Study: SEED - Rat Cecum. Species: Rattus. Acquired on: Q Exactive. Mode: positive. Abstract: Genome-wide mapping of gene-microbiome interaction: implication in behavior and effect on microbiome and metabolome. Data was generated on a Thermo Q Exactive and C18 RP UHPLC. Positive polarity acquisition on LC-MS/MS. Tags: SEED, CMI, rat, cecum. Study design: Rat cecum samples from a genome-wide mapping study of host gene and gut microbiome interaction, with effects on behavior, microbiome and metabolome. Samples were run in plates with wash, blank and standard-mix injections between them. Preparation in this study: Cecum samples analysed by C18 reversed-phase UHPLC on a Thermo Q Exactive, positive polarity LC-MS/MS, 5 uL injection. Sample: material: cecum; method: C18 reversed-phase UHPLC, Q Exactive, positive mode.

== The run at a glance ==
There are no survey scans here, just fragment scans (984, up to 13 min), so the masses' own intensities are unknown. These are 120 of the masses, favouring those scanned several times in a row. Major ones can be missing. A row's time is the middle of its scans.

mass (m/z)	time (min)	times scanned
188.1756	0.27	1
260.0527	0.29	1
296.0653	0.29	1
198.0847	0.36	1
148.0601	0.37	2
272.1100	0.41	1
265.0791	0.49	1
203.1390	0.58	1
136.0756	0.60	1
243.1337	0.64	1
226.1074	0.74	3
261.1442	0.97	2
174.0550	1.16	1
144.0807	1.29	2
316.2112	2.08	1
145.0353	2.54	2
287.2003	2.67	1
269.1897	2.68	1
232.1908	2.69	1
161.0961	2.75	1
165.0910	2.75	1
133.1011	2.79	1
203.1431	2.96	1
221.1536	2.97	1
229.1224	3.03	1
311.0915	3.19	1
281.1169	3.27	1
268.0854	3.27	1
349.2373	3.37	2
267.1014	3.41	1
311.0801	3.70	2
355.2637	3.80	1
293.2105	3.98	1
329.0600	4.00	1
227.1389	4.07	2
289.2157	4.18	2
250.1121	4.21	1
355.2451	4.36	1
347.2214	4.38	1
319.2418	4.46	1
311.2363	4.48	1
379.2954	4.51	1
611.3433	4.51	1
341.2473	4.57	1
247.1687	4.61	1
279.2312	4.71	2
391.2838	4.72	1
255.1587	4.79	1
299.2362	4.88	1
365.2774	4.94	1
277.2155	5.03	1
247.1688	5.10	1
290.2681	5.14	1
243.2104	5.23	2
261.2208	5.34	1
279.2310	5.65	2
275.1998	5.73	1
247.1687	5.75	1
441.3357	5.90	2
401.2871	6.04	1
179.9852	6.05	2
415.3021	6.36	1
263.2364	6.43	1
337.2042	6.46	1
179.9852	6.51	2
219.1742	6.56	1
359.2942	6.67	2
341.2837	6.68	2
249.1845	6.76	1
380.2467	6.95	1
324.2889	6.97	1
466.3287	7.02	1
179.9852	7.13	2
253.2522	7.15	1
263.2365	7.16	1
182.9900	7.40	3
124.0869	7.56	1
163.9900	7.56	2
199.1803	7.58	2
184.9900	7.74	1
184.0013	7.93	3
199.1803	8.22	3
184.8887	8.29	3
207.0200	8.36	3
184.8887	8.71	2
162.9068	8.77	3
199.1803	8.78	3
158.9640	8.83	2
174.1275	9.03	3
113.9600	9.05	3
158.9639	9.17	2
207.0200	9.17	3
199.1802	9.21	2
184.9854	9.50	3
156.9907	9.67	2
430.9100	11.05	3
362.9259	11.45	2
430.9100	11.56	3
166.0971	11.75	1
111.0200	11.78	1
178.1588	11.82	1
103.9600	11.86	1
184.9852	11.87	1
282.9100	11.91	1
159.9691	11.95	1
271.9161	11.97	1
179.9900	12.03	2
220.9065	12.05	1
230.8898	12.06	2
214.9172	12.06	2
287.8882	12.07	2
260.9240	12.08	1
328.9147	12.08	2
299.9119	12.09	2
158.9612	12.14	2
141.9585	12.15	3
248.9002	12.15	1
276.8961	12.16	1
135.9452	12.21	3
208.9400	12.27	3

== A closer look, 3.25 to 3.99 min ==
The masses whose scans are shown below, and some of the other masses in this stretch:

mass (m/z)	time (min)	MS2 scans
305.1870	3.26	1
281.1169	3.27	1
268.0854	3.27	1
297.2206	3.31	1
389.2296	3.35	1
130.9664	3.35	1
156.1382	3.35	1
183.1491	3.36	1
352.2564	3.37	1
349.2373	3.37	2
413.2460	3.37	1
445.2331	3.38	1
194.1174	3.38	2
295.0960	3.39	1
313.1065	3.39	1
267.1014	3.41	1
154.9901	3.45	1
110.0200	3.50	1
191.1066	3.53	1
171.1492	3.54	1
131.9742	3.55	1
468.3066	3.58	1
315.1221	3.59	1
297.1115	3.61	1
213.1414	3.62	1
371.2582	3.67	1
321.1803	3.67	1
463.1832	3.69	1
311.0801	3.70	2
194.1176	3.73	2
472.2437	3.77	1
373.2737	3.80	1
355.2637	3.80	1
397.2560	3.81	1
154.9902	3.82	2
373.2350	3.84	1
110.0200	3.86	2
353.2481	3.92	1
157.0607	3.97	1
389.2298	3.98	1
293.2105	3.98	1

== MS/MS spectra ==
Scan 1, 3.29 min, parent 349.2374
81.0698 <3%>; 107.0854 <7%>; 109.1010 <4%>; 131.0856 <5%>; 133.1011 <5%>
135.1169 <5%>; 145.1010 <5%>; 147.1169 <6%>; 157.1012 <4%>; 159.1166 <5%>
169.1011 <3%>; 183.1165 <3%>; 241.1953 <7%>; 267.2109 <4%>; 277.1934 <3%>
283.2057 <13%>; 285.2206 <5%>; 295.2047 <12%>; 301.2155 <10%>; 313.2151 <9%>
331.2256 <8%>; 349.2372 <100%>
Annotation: Tentatively Alfadolone, CC12CC(=O)C3C(CCC4CC(O)CCC43C)C1CCC2C(=O)CO (C21H32O4, [M+H]+).
Peak assignments: 349.2372 precursor | 331.2256 C21H31O3+ (loss of H2O) | 313.2151 C21H29O2+ (loss of 2 H2O) | 301.2155 C20H29O2+ (loss of CH4O2) | 295.2047 C21H27O+ (loss of 3 H2O) | 285.2206 C20H29O+ (loss of CH2O2 + H2O) | 283.2057 C20H27O+ | 267.2109 C20H27+ | 241.1953 C18H25+ | 183.1165 C14H15+ | 169.1011 C13H13+ | 159.1166 C12H15+ | 157.1012 C12H13+ | 147.1169 C11H15+ | 145.1010 C11H13+ | 135.1169 C10H15+ | 133.1011 C10H13+ | 131.0856 C10H11+ | 109.1010 C8H13+ | 107.0854 C8H11+ | 81.0698 C6H9+
Chance of each structure for C21H32O4 [M+H]+: 0.61 Alfadolone, CC12CC(=O)C3C(CCC4CC(O)CCC43C)C1CCC2C(=O)CO | 0.07 CC(=O)C1(O)CCC2C3CCC4CC(O)CCC4(C)C3C(=O)CC21C | 0.05 CC12CCCCC1CCC1C2C2CC3(C(O)O2)C(C(=O)CO)CCC13 | 0.04 CC12CCC(O)CC1CCC1C2C(=O)CC2(C)C1CCC(=O)C2(C)O | 0.23 none of these

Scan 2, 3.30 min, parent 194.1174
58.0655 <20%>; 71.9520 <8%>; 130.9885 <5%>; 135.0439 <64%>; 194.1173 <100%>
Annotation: Tentatively (4-carboxyphenyl)methyl-trimethylazanium, C[N+](C)(C)Cc1ccc(C(=O)O)cc1 (C11H16NO2, [M]+).
Peak assignments: 194.1173 precursor | 135.0439 C8H7O2+ (loss of C3H9N) | 58.0655 C3H8N+
Chance of each structure for C11H16NO2 [M]+: 0.57 (4-carboxyphenyl)methyl-trimethylazanium, C[N+](C)(C)Cc1ccc(C(=O)O)cc1 | 0.06 (3-carboxyphenyl)methyl-trimethylazanium, C[N+](C)(C)Cc1cccc(C(=O)O)c1 | 0.37 none of these

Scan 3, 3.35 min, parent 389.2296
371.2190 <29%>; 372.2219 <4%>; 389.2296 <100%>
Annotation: Tentatively Arbaprostil, CCCCCC(C)(O)C=CC1C(O)CC(=O)C1CC=CCCCC(=O)O (C21H34O5, [M+Na]+). Likely class: Fatty Acyls.
Peak assignments: 389.2296 precursor | 371.2190 C21H32NaO4+ (loss of H2O)
Chance of each structure for C21H34O5 [M+Na]+: 0.65 Arbaprostil, CCCCCC(C)(O)C=CC1C(O)CC(=O)C1CC=CCCCC(=O)O | 0.04 Prostaglandin E2 methyl ester, CCCCCC(O)C=CC1C(O)CC(=O)C1CC=CCCCC(=O)OC | 0.03 CCCCCC(O)C=CC1C(CCCCCCC(=O)O)=C(C=O)CC1O | 0.28 none of these

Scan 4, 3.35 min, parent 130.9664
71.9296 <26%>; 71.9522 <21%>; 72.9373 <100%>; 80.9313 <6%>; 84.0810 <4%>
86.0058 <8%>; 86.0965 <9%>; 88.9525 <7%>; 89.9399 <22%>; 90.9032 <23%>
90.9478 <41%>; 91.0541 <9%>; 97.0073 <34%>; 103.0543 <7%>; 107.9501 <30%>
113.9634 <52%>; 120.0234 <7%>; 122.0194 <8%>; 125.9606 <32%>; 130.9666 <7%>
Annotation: Likely inorganic or metal-containing ion.

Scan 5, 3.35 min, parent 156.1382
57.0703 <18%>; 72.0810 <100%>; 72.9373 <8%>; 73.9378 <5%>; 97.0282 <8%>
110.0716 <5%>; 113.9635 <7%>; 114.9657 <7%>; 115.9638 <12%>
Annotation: C9H18NO+; most likely C9H17NO as [M+H]+. No structure assigned.
Peak assignments: 72.0810 C4H10N+ (loss of C5H8O) | 57.0703 C4H9+ (loss of C5H9NO)

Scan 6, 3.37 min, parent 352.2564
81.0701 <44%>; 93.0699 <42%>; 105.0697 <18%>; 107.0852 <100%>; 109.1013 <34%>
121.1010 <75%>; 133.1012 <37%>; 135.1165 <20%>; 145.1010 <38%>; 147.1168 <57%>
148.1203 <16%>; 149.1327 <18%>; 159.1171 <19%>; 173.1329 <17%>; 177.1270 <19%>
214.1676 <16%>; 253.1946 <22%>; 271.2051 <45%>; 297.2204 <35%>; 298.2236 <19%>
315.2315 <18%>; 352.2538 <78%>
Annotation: Low-mass fragments fit 149.1327 C11H17+, 147.1168 C11H15+, 145.1010 C11H13+, 135.1165 C10H15+, 133.1012 C10H13+, 121.1010 C9H13+, 109.1013 C8H13+, 107.0852 C8H11+, 105.0697 C8H9+, 93.0699 C7H9+, 81.0701 C6H9+.

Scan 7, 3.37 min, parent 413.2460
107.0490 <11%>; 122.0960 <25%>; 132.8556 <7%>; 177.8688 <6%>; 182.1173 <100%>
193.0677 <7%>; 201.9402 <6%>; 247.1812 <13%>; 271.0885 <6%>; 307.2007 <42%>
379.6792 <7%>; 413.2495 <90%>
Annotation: Ranked ion formulas (unconfirmed): C21H37N2O4S+ 0.63. The first would be C21H36N2O4S as [M+H]+. Assuming C21H37N2O4S+: fragments: 307.2007 C17H27N2O3+, 247.1812 C15H23N2O+, 193.0677 C11H13OS+, 182.1173 C10H16NO2+, 122.0960 C8H12N+, 107.0490 C7H7O+.

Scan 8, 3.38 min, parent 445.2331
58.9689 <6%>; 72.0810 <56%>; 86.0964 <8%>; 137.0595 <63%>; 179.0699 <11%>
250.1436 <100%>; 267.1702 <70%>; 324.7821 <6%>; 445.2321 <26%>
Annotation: Tentatively JBIR-94, COc1cc(CCC(=O)NCCCCNC(=O)CCc2ccc(O)c(OC)c2)ccc1O (C24H32N2O6, [M+H]+). Likely class: Phenols.
Peak assignments: 445.2321 precursor | 267.1702 C14H23N2O3+ | 250.1436 C14H20NO3+ | 179.0699 C10H11O3+ | 137.0595 C8H9O2+ | 86.0964 C5H12N+ | 72.0810 C4H10N+
Chance of each structure for C24H32N2O6 [M+H]+: 0.69 JBIR-94, COc1cc(CCC(=O)NCCCCNC(=O)CCc2ccc(O)c(OC)c2)ccc1O | 0.31 none of these

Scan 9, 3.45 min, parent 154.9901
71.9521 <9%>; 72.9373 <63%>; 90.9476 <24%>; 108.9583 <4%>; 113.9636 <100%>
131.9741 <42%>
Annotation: Likely inorganic or metal-containing ion.

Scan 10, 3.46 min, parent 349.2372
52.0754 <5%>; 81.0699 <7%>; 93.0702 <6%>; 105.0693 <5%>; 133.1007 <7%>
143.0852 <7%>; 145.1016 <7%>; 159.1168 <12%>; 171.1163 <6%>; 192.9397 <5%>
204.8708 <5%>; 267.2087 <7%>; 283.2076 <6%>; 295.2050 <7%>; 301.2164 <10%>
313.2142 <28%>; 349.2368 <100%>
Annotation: The ion is C21H33O4+.
Peak assignments: 349.2368 precursor | 301.2164 C20H29O2+ (loss of CH4O2) | 295.2050 C21H27O+ (loss of 3 H2O) | 171.1163 C13H15+ | 159.1168 C12H15+ | 145.1016 C11H13+ | 143.0852 C11H11+ | 133.1007 C10H13+ | 105.0693 C8H9+ | 93.0702 C7H9+ | 81.0699 C6H9+
Chance of each structure for C21H32O4 [M+H]+: 0.13 5beta-dihydrocorticosterone, CC12CC(O)C3C(CCC4CC(=O)CCC43C)C1CCC2C(=O)CO | 0.08 CC(=O)C1CCC2C3C(O)CC4CC(=O)CCC4(C)C3C(O)CC12C | 0.04 3b,15b,17a-Trihydroxy-pregnenone, CC(=O)C1(O)CC(O)C2C3CC=C4CC(O)CCC4(C)C3CCC21C | 0.75 none of these

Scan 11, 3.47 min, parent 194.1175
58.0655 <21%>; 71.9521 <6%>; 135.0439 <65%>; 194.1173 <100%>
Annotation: Tentatively (4-carboxyphenyl)methyl-trimethylazanium, C[N+](C)(C)Cc1ccc(C(=O)O)cc1 (C11H16NO2, [M]+).
Peak assignments: 194.1173 precursor | 135.0439 C8H7O2+ (loss of C3H9N) | 58.0655 C3H8N+
Chance of each structure for C11H16NO2 [M]+: 0.57 (4-carboxyphenyl)methyl-trimethylazanium, C[N+](C)(C)Cc1ccc(C(=O)O)cc1 | 0.06 (3-carboxyphenyl)methyl-trimethylazanium, C[N+](C)(C)Cc1cccc(C(=O)O)c1 | 0.37 none of these

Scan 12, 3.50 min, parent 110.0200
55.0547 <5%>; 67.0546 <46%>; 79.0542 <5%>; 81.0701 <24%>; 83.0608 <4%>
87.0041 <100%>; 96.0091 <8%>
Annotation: Likely inorganic or metal-containing ion. This scan alone may not settle the call.

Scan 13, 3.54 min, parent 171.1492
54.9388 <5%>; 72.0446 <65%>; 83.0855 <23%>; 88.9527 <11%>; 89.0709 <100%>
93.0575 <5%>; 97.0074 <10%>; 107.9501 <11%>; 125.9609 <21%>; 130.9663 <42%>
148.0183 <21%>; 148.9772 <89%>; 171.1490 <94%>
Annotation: Tentatively 3-Cyclohexyl-1,1-dimethylurea, CN(C)C(=O)NC1CCCCC1 (C9H18N2O, [M+H]+).

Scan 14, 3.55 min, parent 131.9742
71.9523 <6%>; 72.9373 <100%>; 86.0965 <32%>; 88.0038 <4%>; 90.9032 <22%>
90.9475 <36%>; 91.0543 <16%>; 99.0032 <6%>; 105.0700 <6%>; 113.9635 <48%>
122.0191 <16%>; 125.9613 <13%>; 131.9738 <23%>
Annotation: Likely inorganic or metal-containing ion.

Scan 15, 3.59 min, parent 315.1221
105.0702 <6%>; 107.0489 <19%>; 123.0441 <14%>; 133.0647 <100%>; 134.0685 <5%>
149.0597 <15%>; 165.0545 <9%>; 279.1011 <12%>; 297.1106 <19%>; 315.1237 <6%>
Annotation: C18H19O5+; most likely C18H18O5 as [M+H]+. No structure assigned. Likely class: Furanoid lignans.
Peak assignments: 315.1237 precursor | 279.1011 C18H15O3+ (loss of 2 H2O) | 165.0545 C9H9O3+ | 149.0597 C9H9O2+ | 133.0647 C9H9O+ | 123.0441 C7H7O2+ | 107.0489 C7H7O+ | 105.0702 C8H9+
Chance of each structure for C18H18O5 [M+H]+: 0.26 5-Hydroxyenterolactone, O=C1OCC(Cc2cccc(O)c2)C1Cc1cc(O)cc(O)c1 | 0.10 4'-Hydroxyenterolactone, O=C1OCC(Cc2ccc(O)c(O)c2)C1Cc1cccc(O)c1 | 0.08 4-Hydroxyenterolactone, O=C1OCC(Cc2cccc(O)c2)C1Cc1ccc(O)c(O)c1 | 0.04 6'-Hydroxyenterolactone, O=C1OCC(Cc2cc(O)ccc2O)C1Cc1cccc(O)c1 | 0.04 6-Hydroxyenterolactone, O=C1OCC(Cc2cccc(O)c2)C1Cc1cc(O)ccc1O | 0.48 none of these

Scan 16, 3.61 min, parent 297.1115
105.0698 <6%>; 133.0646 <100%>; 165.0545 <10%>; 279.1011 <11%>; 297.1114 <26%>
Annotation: Elutes with scan 15, and together they fit one molecule, C18H18O5, as [M+H]+ there and [M+H-H2O]+ here. That would make the ion C18H17O4+.
Peak assignments: 297.1114 precursor | 279.1011 C18H15O3+ (loss of H2O) | 165.0545 C9H9O3+ | 133.0646 C9H9O+ | 105.0698 C8H9+
Chance of each structure for C18H18O5 [M+H-H2O]+: 0.24 4-Hydroxyenterolactone, O=C1OCC(Cc2cccc(O)c2)C1Cc1ccc(O)c(O)c1 | 0.20 5-Hydroxyenterolactone, O=C1OCC(Cc2cccc(O)c2)C1Cc1cc(O)cc(O)c1 | 0.09 6-Hydroxyenterolactone, O=C1OCC(Cc2cccc(O)c2)C1Cc1cc(O)ccc1O | 0.04 2-Hydroxyenterolactone, O=C1OCC(Cc2cccc(O)c2)C1Cc1cccc(O)c1O | 0.43 none of these

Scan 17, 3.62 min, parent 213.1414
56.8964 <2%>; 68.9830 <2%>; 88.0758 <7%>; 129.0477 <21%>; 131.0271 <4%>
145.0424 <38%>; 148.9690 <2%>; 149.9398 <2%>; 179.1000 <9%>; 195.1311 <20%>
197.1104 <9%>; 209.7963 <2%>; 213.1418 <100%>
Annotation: Likely inorganic or metal-containing ion. This scan alone may not settle the call.

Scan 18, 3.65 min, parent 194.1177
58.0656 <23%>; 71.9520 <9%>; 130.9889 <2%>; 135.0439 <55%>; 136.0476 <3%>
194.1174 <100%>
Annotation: C11H16NO2+; most likely C11H16NO2 as [M]+. No structure assigned.
Peak assignments: 194.1174 precursor | 135.0439 C8H7O2+ (loss of C3H9N) | 58.0656 C3H8N+
Chance of each structure for C11H16NO2 [M]+: 0.48 (4-carboxyphenyl)methyl-trimethylazanium, C[N+](C)(C)Cc1ccc(C(=O)O)cc1 | 0.03 (3-carboxyphenyl)methyl-trimethylazanium, C[N+](C)(C)Cc1cccc(C(=O)O)c1 | 0.49 none of these

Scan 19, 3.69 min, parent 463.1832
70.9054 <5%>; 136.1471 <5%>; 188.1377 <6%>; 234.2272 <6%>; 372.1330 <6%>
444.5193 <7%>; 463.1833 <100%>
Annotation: The ion is C24H28N2NaO6+. This ion alone may not settle the call.

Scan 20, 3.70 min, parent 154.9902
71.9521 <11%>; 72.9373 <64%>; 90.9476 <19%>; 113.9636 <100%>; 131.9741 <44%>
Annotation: Likely inorganic or metal-containing ion.

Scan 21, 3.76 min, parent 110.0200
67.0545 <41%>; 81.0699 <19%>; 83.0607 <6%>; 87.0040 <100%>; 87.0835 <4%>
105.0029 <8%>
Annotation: Likely inorganic or metal-containing ion. This scan alone may not settle the call.

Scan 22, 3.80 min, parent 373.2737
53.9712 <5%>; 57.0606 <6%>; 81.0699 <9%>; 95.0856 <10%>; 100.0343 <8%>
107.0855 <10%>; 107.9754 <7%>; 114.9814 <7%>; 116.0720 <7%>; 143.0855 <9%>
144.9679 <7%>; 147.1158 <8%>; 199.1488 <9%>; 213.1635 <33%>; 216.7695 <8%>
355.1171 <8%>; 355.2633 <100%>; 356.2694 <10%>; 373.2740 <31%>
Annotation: C24H37O3+; most likely C24H36O3 as [M+H]+. No structure assigned. Likely class: Steroids and steroid derivatives.
Peak assignments: 373.2740 precursor | 355.2633 C24H35O2+ (loss of H2O) | 213.1635 C16H21+ | 199.1488 C15H19+ | 147.1158 C11H15+ | 143.0855 C11H11+ | 107.0855 C8H11+ | 95.0856 C7H11+ | 81.0699 C6H9+

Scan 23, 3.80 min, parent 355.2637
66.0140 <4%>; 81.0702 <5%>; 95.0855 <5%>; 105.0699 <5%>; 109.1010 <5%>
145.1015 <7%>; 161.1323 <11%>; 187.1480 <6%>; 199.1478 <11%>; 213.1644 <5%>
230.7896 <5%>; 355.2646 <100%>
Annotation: The ion is C24H35O2+. This scan alone may not settle the call.
Peak assignments: 355.2646 precursor | 213.1644 C16H21+ | 199.1478 C15H19+ | 187.1480 C14H19+ | 161.1323 C12H17+ | 145.1015 C11H13+ | 109.1010 C8H13+ | 105.0699 C8H9+ | 95.0855 C7H11+ | 81.0702 C6H9+
Chance of each structure for C24H38O4 [M+H-2H2O]+: 0.14 Apocholic acid, CC(CCC(=O)O)C1CCC2=C3CCC4CC(O)CCC4(C)C3CC(O)C21C | 0.06 3a,7k-chenodeoxy-cholic-acid, CC(CCC(=O)O)C1CCC2C3C(=O)CC4CC(O)CCC4(C)C3CCC12C | 0.05 CC(CCC(=O)O)C1CCC2C3CC(=O)C4CC(O)CCC4(C)C3CCC12C | 0.04 3beta-Hydroxy-11-oxo-5beta-cholan-24-oic Acid, CC(CCC(=O)O)C1CCC2C3CCC4CC(O)CCC4(C)C3C(=O)CC12C | 0.71 none of these

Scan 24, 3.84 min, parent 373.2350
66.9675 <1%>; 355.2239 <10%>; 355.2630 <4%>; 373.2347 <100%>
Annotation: Best ion formula, uncertain: C21H34NaO4+.
Peak assignments: 373.2347 precursor | 355.2239 C21H32NaO3+ (loss of H2O)

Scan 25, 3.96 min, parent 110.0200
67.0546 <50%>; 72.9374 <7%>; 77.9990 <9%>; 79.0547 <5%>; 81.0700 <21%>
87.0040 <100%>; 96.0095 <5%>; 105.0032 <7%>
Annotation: Likely inorganic or metal-containing ion. This scan alone may not settle the call.

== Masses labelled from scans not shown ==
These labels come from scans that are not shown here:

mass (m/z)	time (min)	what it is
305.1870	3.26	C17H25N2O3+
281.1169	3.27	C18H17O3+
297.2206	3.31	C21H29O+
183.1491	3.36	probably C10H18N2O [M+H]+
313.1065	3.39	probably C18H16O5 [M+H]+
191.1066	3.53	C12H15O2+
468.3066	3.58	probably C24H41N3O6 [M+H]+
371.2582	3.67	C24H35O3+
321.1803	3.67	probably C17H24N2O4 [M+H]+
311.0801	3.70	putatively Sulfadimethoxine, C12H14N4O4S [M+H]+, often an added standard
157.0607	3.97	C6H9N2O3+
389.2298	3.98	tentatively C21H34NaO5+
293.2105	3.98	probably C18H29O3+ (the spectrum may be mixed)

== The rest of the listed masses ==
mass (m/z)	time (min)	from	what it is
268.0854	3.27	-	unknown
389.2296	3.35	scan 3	tentatively Arbaprostil, C21H34O5 [M+Na]+
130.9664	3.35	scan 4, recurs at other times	probably an inorganic or metal-containing ion (perhaps background, or a peak's tail)
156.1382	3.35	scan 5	probably C9H17NO [M+H]+
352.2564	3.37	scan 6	unknown
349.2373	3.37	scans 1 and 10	tentatively Alfadolone, C21H32O4 [M+H]+
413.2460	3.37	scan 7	unknown
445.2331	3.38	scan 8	tentatively JBIR-94, C24H32N2O6 [M+H]+
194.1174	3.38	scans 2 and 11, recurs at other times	tentatively (4-carboxyphenyl)methyl-trimethylazanium, C11H16NO2 [M]+, usually a lab contaminant (perhaps background, or a peak's tail)
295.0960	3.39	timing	probably [M+H-H2O]+ of the molecule that gives 313.1065 (C18H16O5)
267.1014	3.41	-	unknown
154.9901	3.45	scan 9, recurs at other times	probably an inorganic or metal-containing ion (perhaps background, or a peak's tail)
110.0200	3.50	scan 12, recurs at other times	probably an inorganic or metal-containing ion (perhaps background, or a peak's tail)
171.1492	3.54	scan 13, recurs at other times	tentatively 3-Cyclohexyl-1,1-dimethylurea, C9H18N2O [M+H]+ (perhaps background, or a peak's tail)
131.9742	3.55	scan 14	probably an inorganic or metal-containing ion
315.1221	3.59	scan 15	probably C18H18O5 [M+H]+
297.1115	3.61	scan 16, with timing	probably [M+H-H2O]+ of the molecule that gives 315.1221 (C18H18O5)
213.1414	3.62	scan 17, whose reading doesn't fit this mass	unknown
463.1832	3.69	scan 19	probably C24H28N2NaO6+
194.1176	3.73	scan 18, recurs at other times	probably C11H16NO2 [M]+ (perhaps background, or a peak's tail)
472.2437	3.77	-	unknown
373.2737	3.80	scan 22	probably C24H36O3 [M+H]+
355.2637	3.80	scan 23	probably C24H35O2+
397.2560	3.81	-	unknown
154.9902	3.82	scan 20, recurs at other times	probably an inorganic or metal-containing ion (perhaps background, or a peak's tail)
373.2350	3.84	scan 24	tentatively C21H34NaO4+
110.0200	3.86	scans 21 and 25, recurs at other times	probably an inorganic or metal-containing ion (perhaps background, or a peak's tail)
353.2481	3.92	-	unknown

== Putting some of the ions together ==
- At 3.39 min, 2 masses probably come from one molecule, C18H16O5: 313.1065 [M+H]+ and 295.0960 [M+H-H2O]+.
- At 3.59 min, 2 masses probably come from one molecule, C18H18O5: 315.1221 [M+H]+ and 297.1115 [M+H-H2O]+.